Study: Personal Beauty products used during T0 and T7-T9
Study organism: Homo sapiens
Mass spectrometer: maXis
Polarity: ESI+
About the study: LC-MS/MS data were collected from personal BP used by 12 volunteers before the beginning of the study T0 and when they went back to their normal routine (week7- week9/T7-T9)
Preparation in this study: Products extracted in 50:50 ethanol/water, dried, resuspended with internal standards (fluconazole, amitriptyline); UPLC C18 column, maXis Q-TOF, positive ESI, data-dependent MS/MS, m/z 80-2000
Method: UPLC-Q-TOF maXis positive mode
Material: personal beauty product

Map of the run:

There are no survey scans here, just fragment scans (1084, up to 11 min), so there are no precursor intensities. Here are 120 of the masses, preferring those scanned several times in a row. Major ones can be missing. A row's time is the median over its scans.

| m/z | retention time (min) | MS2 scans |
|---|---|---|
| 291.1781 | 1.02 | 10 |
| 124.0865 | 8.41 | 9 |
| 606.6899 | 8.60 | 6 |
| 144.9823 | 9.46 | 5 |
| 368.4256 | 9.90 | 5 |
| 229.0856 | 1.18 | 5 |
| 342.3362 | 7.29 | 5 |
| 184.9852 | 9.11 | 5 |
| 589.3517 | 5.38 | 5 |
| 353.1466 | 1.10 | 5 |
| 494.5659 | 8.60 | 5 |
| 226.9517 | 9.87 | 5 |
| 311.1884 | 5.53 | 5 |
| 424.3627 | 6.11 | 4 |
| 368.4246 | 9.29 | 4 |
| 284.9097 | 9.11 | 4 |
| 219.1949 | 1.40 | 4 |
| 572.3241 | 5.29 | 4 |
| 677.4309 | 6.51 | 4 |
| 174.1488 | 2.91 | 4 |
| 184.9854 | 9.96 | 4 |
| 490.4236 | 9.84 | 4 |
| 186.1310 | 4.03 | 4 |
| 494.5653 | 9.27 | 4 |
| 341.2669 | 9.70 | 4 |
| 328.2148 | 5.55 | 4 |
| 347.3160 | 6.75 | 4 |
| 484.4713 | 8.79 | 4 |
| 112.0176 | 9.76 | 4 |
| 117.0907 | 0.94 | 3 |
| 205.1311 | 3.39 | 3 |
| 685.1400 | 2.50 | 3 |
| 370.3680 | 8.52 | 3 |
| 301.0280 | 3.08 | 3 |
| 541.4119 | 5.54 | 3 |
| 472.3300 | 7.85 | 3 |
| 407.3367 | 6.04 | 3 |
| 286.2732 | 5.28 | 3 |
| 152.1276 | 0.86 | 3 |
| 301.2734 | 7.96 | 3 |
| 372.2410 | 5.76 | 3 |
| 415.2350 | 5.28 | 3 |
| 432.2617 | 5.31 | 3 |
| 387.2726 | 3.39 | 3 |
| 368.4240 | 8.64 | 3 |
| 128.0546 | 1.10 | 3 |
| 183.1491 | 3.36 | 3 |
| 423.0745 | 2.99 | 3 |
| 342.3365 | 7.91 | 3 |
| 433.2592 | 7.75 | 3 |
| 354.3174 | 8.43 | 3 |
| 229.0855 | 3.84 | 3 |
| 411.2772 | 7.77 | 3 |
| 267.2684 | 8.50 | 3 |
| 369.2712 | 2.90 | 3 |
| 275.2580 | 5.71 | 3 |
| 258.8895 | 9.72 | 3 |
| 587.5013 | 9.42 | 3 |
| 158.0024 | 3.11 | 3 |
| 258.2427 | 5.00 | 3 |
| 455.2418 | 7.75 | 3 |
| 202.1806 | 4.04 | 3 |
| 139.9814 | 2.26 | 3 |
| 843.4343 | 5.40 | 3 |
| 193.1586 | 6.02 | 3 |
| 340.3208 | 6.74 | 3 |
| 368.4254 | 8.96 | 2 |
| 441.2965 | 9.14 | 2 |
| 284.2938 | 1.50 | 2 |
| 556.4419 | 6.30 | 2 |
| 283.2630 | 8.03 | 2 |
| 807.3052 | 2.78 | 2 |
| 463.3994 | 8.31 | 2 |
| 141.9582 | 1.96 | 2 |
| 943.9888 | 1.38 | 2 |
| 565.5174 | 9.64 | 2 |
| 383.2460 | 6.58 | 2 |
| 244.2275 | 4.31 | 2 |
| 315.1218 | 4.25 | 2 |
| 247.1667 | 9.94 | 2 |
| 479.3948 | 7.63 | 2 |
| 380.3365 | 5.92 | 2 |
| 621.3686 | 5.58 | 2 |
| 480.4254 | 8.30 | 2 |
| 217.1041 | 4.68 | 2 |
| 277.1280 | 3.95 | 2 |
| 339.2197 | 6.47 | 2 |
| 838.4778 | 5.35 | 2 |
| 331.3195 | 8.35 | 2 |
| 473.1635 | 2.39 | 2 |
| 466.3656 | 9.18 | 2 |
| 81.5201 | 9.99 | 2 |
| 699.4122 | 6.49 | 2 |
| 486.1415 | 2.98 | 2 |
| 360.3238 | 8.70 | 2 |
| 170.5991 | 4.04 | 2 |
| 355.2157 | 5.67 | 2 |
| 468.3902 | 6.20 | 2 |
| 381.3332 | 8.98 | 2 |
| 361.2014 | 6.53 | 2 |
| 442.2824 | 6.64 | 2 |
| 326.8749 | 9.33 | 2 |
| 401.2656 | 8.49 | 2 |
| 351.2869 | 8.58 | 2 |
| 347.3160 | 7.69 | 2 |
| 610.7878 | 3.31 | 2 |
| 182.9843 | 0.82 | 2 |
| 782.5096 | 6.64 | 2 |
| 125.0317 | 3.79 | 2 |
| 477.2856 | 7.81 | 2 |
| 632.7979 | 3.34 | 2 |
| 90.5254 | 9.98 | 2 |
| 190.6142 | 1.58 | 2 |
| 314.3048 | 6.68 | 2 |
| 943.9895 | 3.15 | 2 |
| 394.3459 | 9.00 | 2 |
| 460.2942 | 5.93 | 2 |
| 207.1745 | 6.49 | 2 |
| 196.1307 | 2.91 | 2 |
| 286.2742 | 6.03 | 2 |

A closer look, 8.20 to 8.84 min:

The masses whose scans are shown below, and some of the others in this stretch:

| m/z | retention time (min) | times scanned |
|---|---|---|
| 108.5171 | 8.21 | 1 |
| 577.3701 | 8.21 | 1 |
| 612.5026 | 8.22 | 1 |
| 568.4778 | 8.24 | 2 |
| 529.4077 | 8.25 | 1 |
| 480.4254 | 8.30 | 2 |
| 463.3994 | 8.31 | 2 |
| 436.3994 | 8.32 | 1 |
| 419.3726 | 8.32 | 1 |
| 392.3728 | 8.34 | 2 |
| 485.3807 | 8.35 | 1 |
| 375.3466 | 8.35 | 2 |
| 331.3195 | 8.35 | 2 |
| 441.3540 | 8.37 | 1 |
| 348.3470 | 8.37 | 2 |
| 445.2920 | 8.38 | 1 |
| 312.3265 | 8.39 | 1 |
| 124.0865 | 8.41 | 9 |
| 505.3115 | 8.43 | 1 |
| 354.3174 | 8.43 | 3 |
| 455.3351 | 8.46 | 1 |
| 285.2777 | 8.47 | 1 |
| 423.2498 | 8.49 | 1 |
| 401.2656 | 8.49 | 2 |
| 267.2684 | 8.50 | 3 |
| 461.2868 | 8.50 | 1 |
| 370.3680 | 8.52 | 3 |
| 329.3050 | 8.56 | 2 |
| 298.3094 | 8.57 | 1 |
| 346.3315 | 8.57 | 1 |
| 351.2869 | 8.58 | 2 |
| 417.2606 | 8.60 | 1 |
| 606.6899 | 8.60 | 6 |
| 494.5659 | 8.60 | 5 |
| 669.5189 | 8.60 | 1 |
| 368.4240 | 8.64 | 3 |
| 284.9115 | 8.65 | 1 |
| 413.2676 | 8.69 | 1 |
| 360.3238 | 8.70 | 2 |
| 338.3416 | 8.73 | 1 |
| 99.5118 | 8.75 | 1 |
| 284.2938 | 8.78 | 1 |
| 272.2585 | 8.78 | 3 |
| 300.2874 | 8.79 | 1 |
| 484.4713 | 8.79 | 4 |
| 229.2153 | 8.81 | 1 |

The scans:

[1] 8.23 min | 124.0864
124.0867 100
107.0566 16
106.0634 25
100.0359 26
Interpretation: Ion formula probably C6H10N3+. A better scan would help confirm this.

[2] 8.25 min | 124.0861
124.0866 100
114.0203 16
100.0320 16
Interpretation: Ion formula probably C6H10N3+. A better scan would help confirm this.

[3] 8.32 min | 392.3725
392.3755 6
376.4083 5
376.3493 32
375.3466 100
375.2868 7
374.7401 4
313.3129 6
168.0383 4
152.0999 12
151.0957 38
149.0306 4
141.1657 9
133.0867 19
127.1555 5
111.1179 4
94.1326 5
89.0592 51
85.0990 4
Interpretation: Ion formula probably C22H50NO4+. This ion alone may not settle the call. Estimated probability 0.78.
Annotated peaks: 111.1179 C8H15+; 151.0957 C6H15O4+; 375.3466 C22H47O4+ (loss of NH3); 392.3755 C22H50NO4+ (precursor)

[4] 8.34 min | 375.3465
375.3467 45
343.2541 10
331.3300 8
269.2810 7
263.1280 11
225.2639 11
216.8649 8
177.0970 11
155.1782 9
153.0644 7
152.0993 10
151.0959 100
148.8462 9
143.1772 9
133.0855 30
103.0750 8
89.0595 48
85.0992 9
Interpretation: C22H47O4+; most likely C22H46O4 as [M+H]+. No structure assigned. Estimated probability 0.90.
Annotated peaks: 103.0750 C5H11O2+; 151.0959 C6H15O4+; 155.1782 C11H23+; 375.3467 C22H47O4+ (precursor)
Chance of each structure for C22H46O4 [M+H]+: 2-[2-(2-hexadecoxyethoxy)ethoxy]ethanol, CCCCCCCCCCCCCCCCOCCOCCOCCO, p=0.38; 2-(3-hexadecoxy-2-methoxypropoxy)ethanol, CCCCCCCCCCCCCCCCOCC(COCCO)OC, p=0.04; 2-[2-(2-hexadecan-6-yloxyethoxy)ethoxy]ethanol, CCCCCCCCCCC(CCCCC)OCCOCCOCCO, p=0.03; 2-[2-[2-(2-hexyldecoxy)ethoxy]ethoxy]ethanol, CCCCCCCCC(CCCCCC)COCCOCCOCCO, p=0.03; none of these, p=0.52

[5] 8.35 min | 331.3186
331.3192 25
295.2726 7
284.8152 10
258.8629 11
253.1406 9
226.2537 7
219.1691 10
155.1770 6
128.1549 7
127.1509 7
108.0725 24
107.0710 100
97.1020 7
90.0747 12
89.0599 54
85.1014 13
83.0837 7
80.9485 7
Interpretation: Ion formula probably C20H43O3+. This ion alone may not settle the call. Estimated probability 0.71.
Annotated peaks: 85.1014 C6H13+; 97.1020 C7H13+; 107.0710 C4H11O3+; 331.3192 C20H43O3+ (precursor)

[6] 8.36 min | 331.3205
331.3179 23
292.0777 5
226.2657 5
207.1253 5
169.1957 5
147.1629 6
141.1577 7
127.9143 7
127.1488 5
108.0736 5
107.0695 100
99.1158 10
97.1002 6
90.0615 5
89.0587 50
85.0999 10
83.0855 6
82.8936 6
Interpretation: C20H43O3+; most likely C20H42O3 as [M+H]+. No structure assigned. Estimated probability 0.92.
Annotated peaks: 83.0855 C6H11+; 85.0999 C6H13+; 97.1002 C7H13+; 99.1158 C7H15+; 107.0695 C4H11O3+; 127.1488 C9H19+; 169.1957 C12H25+ (loss of C8H18O3); 331.3179 C20H43O3+ (precursor)
Chance of each structure for C20H42O3 [M+H]+: 2-(2-hexadecoxyethoxy)ethanol, CCCCCCCCCCCCCCCCOCCOCCO, p=0.21; none of these, p=0.79

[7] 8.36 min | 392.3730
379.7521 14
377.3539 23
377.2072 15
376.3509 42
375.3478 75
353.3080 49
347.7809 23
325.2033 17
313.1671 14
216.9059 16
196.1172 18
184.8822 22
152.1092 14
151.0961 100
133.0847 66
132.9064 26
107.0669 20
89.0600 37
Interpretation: Appears at about the same time as scan 4, and together they fit one molecule, C22H46O4, as [M+H]+ there and [M+NH4]+ here. The ion is then C22H50NO4+.

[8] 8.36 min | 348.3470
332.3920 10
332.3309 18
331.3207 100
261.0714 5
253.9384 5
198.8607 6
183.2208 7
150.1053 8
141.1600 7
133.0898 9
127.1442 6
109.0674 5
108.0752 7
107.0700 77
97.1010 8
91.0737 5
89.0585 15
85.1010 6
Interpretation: Comes out with scan 6, and the two masses fit one molecule, C20H42O3, as [M+H]+ there and [M+NH4]+ here. The ion is then C20H46NO3+.
Annotated peaks: 85.1010 C6H13+; 97.1010 C7H13+; 107.0700 C4H11O3+; 331.3207 C20H43O3+ (loss of NH3)
Chance of each structure for C20H42O3 [M+NH4]+: 2-(2-hexadecoxyethoxy)ethanol, CCCCCCCCCCCCCCCCOCCOCCO, p=0.34; CC(C)CCCCCCCCCCCCCOCCOCCO (in silico), p=0.03; none of these, p=0.63

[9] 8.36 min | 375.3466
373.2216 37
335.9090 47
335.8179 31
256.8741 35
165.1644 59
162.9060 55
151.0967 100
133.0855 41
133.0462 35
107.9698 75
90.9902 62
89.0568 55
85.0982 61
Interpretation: Ion formula probably C22H47O4+. Much of the strong signal is not assigned to this ion.

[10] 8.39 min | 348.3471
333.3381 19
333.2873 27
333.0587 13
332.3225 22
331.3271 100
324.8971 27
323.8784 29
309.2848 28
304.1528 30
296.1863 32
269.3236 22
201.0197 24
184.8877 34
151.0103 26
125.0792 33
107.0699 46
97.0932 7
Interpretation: Appears at about the same time as scan 6, and together they fit one molecule, C20H42O3, as [M+H]+ there and [M+NH4]+ here. The ion is then C20H46NO3+.

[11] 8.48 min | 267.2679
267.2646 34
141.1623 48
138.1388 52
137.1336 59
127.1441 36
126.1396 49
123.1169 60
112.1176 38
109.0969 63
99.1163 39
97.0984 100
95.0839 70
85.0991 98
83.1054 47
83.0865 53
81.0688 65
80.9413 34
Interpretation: The ion is C18H35O+.

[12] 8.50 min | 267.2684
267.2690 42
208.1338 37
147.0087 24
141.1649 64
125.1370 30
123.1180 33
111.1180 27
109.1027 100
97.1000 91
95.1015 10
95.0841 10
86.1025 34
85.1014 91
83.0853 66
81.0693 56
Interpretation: The ion is C18H35O+. May be an in-source fragment. Estimated probability 1.00.
Annotated peaks: 81.0693 C6H9+ (loss of C12H26O); 83.0853 C6H11+ (loss of C12H24O); 85.1014 C6H13+ (loss of C12H22O); 95.0841 C7H11+ (loss of C11H24O); 97.1000 C7H13+ (loss of C11H22O); 111.1180 C8H15+ (loss of C10H20O); 123.1180 C9H15+ (loss of C9H20O); 141.1649 C10H21+ (loss of C8H14O); 267.2690 C18H35O+ (precursor)

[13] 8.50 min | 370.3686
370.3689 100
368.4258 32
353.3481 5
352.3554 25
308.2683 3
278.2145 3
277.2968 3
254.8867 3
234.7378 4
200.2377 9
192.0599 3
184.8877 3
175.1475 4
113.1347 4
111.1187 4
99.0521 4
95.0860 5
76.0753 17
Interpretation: Ion formula probably C23H48NO2+. Estimated probability 0.76.
Annotated peaks: 76.0753 C3H10NO+; 95.0860 C7H11+; 175.1475 C13H19+; 200.2377 C13H30N+ (loss of C10H18O2); 352.3554 C23H46NO+ (loss of H2O); 370.3689 C23H48NO2+ (precursor)

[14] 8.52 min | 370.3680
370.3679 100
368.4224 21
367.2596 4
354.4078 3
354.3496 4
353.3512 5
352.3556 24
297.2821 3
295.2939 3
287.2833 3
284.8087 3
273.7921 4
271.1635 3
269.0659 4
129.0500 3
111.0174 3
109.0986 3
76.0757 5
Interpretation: Ion formula probably C23H48NO2+.

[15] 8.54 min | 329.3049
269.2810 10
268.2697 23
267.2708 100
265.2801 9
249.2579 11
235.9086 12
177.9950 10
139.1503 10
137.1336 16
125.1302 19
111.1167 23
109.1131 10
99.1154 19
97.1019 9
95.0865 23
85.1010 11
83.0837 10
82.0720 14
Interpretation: The ion is C20H41O3+.

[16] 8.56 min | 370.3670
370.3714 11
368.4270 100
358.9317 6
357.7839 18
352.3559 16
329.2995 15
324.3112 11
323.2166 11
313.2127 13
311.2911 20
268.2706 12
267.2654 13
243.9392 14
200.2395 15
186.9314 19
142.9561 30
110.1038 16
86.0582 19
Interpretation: Ion formula probably C23H48NO2+. A better scan would help confirm this. Much of the strong signal is not assigned to this ion.

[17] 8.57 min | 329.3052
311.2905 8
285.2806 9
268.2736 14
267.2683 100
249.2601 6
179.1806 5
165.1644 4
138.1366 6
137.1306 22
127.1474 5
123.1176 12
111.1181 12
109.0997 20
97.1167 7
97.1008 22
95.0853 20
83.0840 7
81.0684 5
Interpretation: Tentatively Glycol stearate, CCCCCCCCCCCCCCCCCC(=O)OCCO or a related isomer (C20H40O3, [M+H]+). Estimated probability 0.67.
Annotated peaks: 81.0684 C6H9+; 83.0840 C6H11+; 95.0853 C7H11+; 97.1008 C7H13+; 109.0997 C8H13+; 111.1181 C8H15+; 123.1176 C9H15+; 127.1474 C9H19+; 165.1644 C12H21+; 179.1806 C13H23+; 267.2683 C18H35O+ (loss of C2H6O2); 285.2806 C18H37O2+ (loss of C2H4O)

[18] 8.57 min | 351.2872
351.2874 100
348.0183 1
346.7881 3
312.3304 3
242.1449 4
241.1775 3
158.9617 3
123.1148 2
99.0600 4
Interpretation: Elutes with scan 17, and together they fit one molecule, C20H40O3, as [M+H]+ there and [M+Na]+ here. The ion is then C20H40NaO3+.

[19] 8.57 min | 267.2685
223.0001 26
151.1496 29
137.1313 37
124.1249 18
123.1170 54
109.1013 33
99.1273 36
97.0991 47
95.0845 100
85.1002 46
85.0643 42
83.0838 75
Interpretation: The ion is C18H35O+. May be an in-source fragment. Estimated probability 1.00.
Annotated peaks: 85.0643 C5H9O+ (loss of C13H26); 85.1002 C6H13+ (loss of C12H22O); 95.0845 C7H11+ (loss of C11H24O); 109.1013 C8H13+ (loss of C10H22O); 123.1170 C9H15+ (loss of C9H20O); 137.1313 C10H17+ (loss of C8H18O)

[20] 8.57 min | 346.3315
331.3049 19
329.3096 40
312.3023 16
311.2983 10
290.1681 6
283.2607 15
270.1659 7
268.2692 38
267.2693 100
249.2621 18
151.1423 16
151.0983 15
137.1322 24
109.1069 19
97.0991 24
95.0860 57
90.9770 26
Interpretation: Appears at about the same time as scan 17, and the two masses fit one molecule, C20H40O3, as [M+H]+ there and [M+NH4]+ here. That would make the ion C20H44NO3+.
Annotated peaks: 95.0860 C7H11+; 137.1322 C10H17+; 267.2693 C18H35O+; 283.2607 C18H35O2+
Chance of each structure for C20H40O3 [M+NH4]+: Glycol stearate, CCCCCCCCCCCCCCCCCC(=O)OCCO, p=0.40; 2-hydroxybutyl hexadecanoate, CCCCCCCCCCCCCCCC(=O)OCC(O)CC, p=0.05; 3-hydroxyeicosanoate, CCCCCCCCCCCCCCCCCC(O)CC(=O)O, p=0.04; none of these, p=0.51

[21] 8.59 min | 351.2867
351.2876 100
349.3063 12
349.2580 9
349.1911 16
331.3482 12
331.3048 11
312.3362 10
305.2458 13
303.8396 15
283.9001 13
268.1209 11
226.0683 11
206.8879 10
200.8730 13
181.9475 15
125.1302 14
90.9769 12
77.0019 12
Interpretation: Appears at about the same time as scan 17, and together they fit one molecule, C20H40O3, as [M+H]+ there and [M+Na]+ here. The ion is then C20H40NaO3+.

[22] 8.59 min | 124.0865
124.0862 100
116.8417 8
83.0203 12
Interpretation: Ion formula probably C6H10N3+. A better scan would help confirm this.

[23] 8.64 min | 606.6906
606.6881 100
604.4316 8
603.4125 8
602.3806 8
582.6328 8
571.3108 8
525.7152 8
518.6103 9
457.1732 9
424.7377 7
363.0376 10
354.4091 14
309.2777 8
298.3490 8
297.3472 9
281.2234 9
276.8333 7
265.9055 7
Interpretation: Ion formula probably C42H88N+.

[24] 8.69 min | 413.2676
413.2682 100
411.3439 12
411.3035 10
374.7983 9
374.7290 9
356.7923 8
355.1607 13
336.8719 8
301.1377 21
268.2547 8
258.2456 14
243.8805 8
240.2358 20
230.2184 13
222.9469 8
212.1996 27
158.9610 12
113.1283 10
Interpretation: The ion is C24H38NaO4+. A better scan would help confirm this.

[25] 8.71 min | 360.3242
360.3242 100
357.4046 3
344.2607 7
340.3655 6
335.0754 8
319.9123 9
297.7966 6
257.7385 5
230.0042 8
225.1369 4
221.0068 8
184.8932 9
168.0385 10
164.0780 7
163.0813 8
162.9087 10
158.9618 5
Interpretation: The ion is C22H43NNaO+. This ion alone may not settle the call.

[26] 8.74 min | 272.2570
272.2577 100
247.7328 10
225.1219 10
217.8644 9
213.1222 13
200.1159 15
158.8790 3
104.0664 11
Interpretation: The ion is C16H34NO2+. A better scan would help confirm this.

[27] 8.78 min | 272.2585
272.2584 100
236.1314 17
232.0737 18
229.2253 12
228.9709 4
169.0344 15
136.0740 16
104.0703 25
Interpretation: The ion is C16H34NO2+.

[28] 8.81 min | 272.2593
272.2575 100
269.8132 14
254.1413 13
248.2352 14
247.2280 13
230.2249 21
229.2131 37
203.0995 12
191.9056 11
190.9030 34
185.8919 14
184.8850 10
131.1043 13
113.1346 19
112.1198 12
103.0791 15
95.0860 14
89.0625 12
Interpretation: Ion formula probably C16H34NO2+. Much of the strong signal is not assigned to this ion.

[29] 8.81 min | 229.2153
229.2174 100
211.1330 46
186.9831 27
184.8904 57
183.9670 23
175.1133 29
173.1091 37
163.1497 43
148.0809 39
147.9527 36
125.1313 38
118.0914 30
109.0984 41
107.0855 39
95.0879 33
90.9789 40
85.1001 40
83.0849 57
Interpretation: Ion formula probably C14H29O2+. A better scan would help confirm this. Much of the strong signal is not assigned to this ion.

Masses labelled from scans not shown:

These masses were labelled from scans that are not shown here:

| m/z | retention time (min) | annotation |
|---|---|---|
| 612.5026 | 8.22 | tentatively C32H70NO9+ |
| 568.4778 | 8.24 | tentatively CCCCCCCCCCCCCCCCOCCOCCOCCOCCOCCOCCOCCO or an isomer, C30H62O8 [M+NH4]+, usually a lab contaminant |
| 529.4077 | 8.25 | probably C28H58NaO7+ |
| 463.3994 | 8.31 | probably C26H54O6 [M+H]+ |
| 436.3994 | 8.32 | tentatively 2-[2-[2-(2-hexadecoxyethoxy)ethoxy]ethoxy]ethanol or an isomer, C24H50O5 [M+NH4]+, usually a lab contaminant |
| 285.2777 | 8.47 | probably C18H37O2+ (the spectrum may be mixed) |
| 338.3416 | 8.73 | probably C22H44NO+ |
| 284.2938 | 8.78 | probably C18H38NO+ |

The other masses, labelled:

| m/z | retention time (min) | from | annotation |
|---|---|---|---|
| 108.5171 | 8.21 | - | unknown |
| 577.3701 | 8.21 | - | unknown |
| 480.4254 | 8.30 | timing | probably [M+NH4]+ of the molecule that gives 463.3994 (C26H54O6) |
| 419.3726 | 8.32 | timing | probably [M+H]+ of the molecule that gives 436.3994 (C24H50O5), usually a lab contaminant |
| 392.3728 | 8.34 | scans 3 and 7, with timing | probably [M+NH4]+ of the molecule that gives 375.3466 (C22H46O4) |
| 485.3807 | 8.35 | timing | probably [M+Na]+ of the molecule that gives 463.3994 (C26H54O6) |
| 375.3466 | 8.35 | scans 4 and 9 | probably C22H46O4 [M+H]+ |
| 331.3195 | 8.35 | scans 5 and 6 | probably C20H42O3 [M+H]+ |
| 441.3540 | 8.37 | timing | probably [M+Na]+ of the molecule that gives 436.3994 (C24H50O5), usually a lab contaminant |
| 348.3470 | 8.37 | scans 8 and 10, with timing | probably [M+NH4]+ of the molecule that gives 331.3195 (C20H42O3) |
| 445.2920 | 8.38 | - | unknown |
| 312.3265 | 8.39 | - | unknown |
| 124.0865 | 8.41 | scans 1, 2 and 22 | tentatively C6H10N3+ |
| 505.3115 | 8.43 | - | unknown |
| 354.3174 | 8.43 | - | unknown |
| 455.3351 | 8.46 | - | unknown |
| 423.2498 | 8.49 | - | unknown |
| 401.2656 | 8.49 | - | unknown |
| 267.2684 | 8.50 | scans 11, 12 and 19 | probably C18H35O+ |
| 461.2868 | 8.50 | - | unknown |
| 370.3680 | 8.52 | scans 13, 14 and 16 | tentatively C23H48NO2+ |
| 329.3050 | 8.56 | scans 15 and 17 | tentatively Glycol stearate or an isomer, C20H40O3 [M+H]+, usually a lab contaminant |
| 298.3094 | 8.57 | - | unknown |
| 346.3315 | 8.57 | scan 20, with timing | probably [M+NH4]+ of the molecule that gives 329.3050 (tentatively Glycol stearate or an isomer), usually a lab contaminant |
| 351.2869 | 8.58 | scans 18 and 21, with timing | probably [M+Na]+ of the molecule that gives 329.3050 (tentatively Glycol stearate or an isomer), usually a lab contaminant |
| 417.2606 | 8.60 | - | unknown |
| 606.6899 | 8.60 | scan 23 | tentatively C42H88N+ |
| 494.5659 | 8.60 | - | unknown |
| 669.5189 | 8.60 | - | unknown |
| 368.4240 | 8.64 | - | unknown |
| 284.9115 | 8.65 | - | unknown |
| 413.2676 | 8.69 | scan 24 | probably C24H38NaO4+ |
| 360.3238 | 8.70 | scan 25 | probably C22H43NNaO+ |
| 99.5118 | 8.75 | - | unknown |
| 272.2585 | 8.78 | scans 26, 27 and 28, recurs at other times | probably C16H34NO2+ (perhaps background, or a peak's tail) |
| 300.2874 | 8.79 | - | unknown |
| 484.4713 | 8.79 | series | probably an ethoxylated polymer, in a series 44.026 Da apart in neutral mass |
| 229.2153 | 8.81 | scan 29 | tentatively C14H29O2+ (the spectrum may be mixed) |

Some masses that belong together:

- At 8.31 min, 3 masses probably come from one molecule, C26H54O6: 463.3994 [M+H]+, 485.3807 [M+Na]+ and 480.4254 [M+NH4]+.
- At 8.32 min, 3 masses probably come from one molecule, tentatively 2-[2-[2-(2-hexadecoxyethoxy)ethoxy]ethoxy]ethanol or an isomer (C24H50O5), usually a lab contaminant: 436.3994 [M+NH4]+, 419.3726 [M+H]+ and 441.3540 [M+Na]+.
- At 8.35 min, 2 masses probably come from one molecule, C22H46O4: 375.3466 [M+H]+ and 392.3728 [M+NH4]+.
- At 8.35 min, 2 masses probably come from one molecule, C20H42O3: 331.3195 [M+H]+ and 348.3470 [M+NH4]+.
- At 8.56 min, 3 masses probably come from one molecule, tentatively Glycol stearate or an isomer (C20H40O3), usually a lab contaminant: 329.3050 [M+H]+, 351.2869 [M+Na]+ and 346.3315 [M+NH4]+.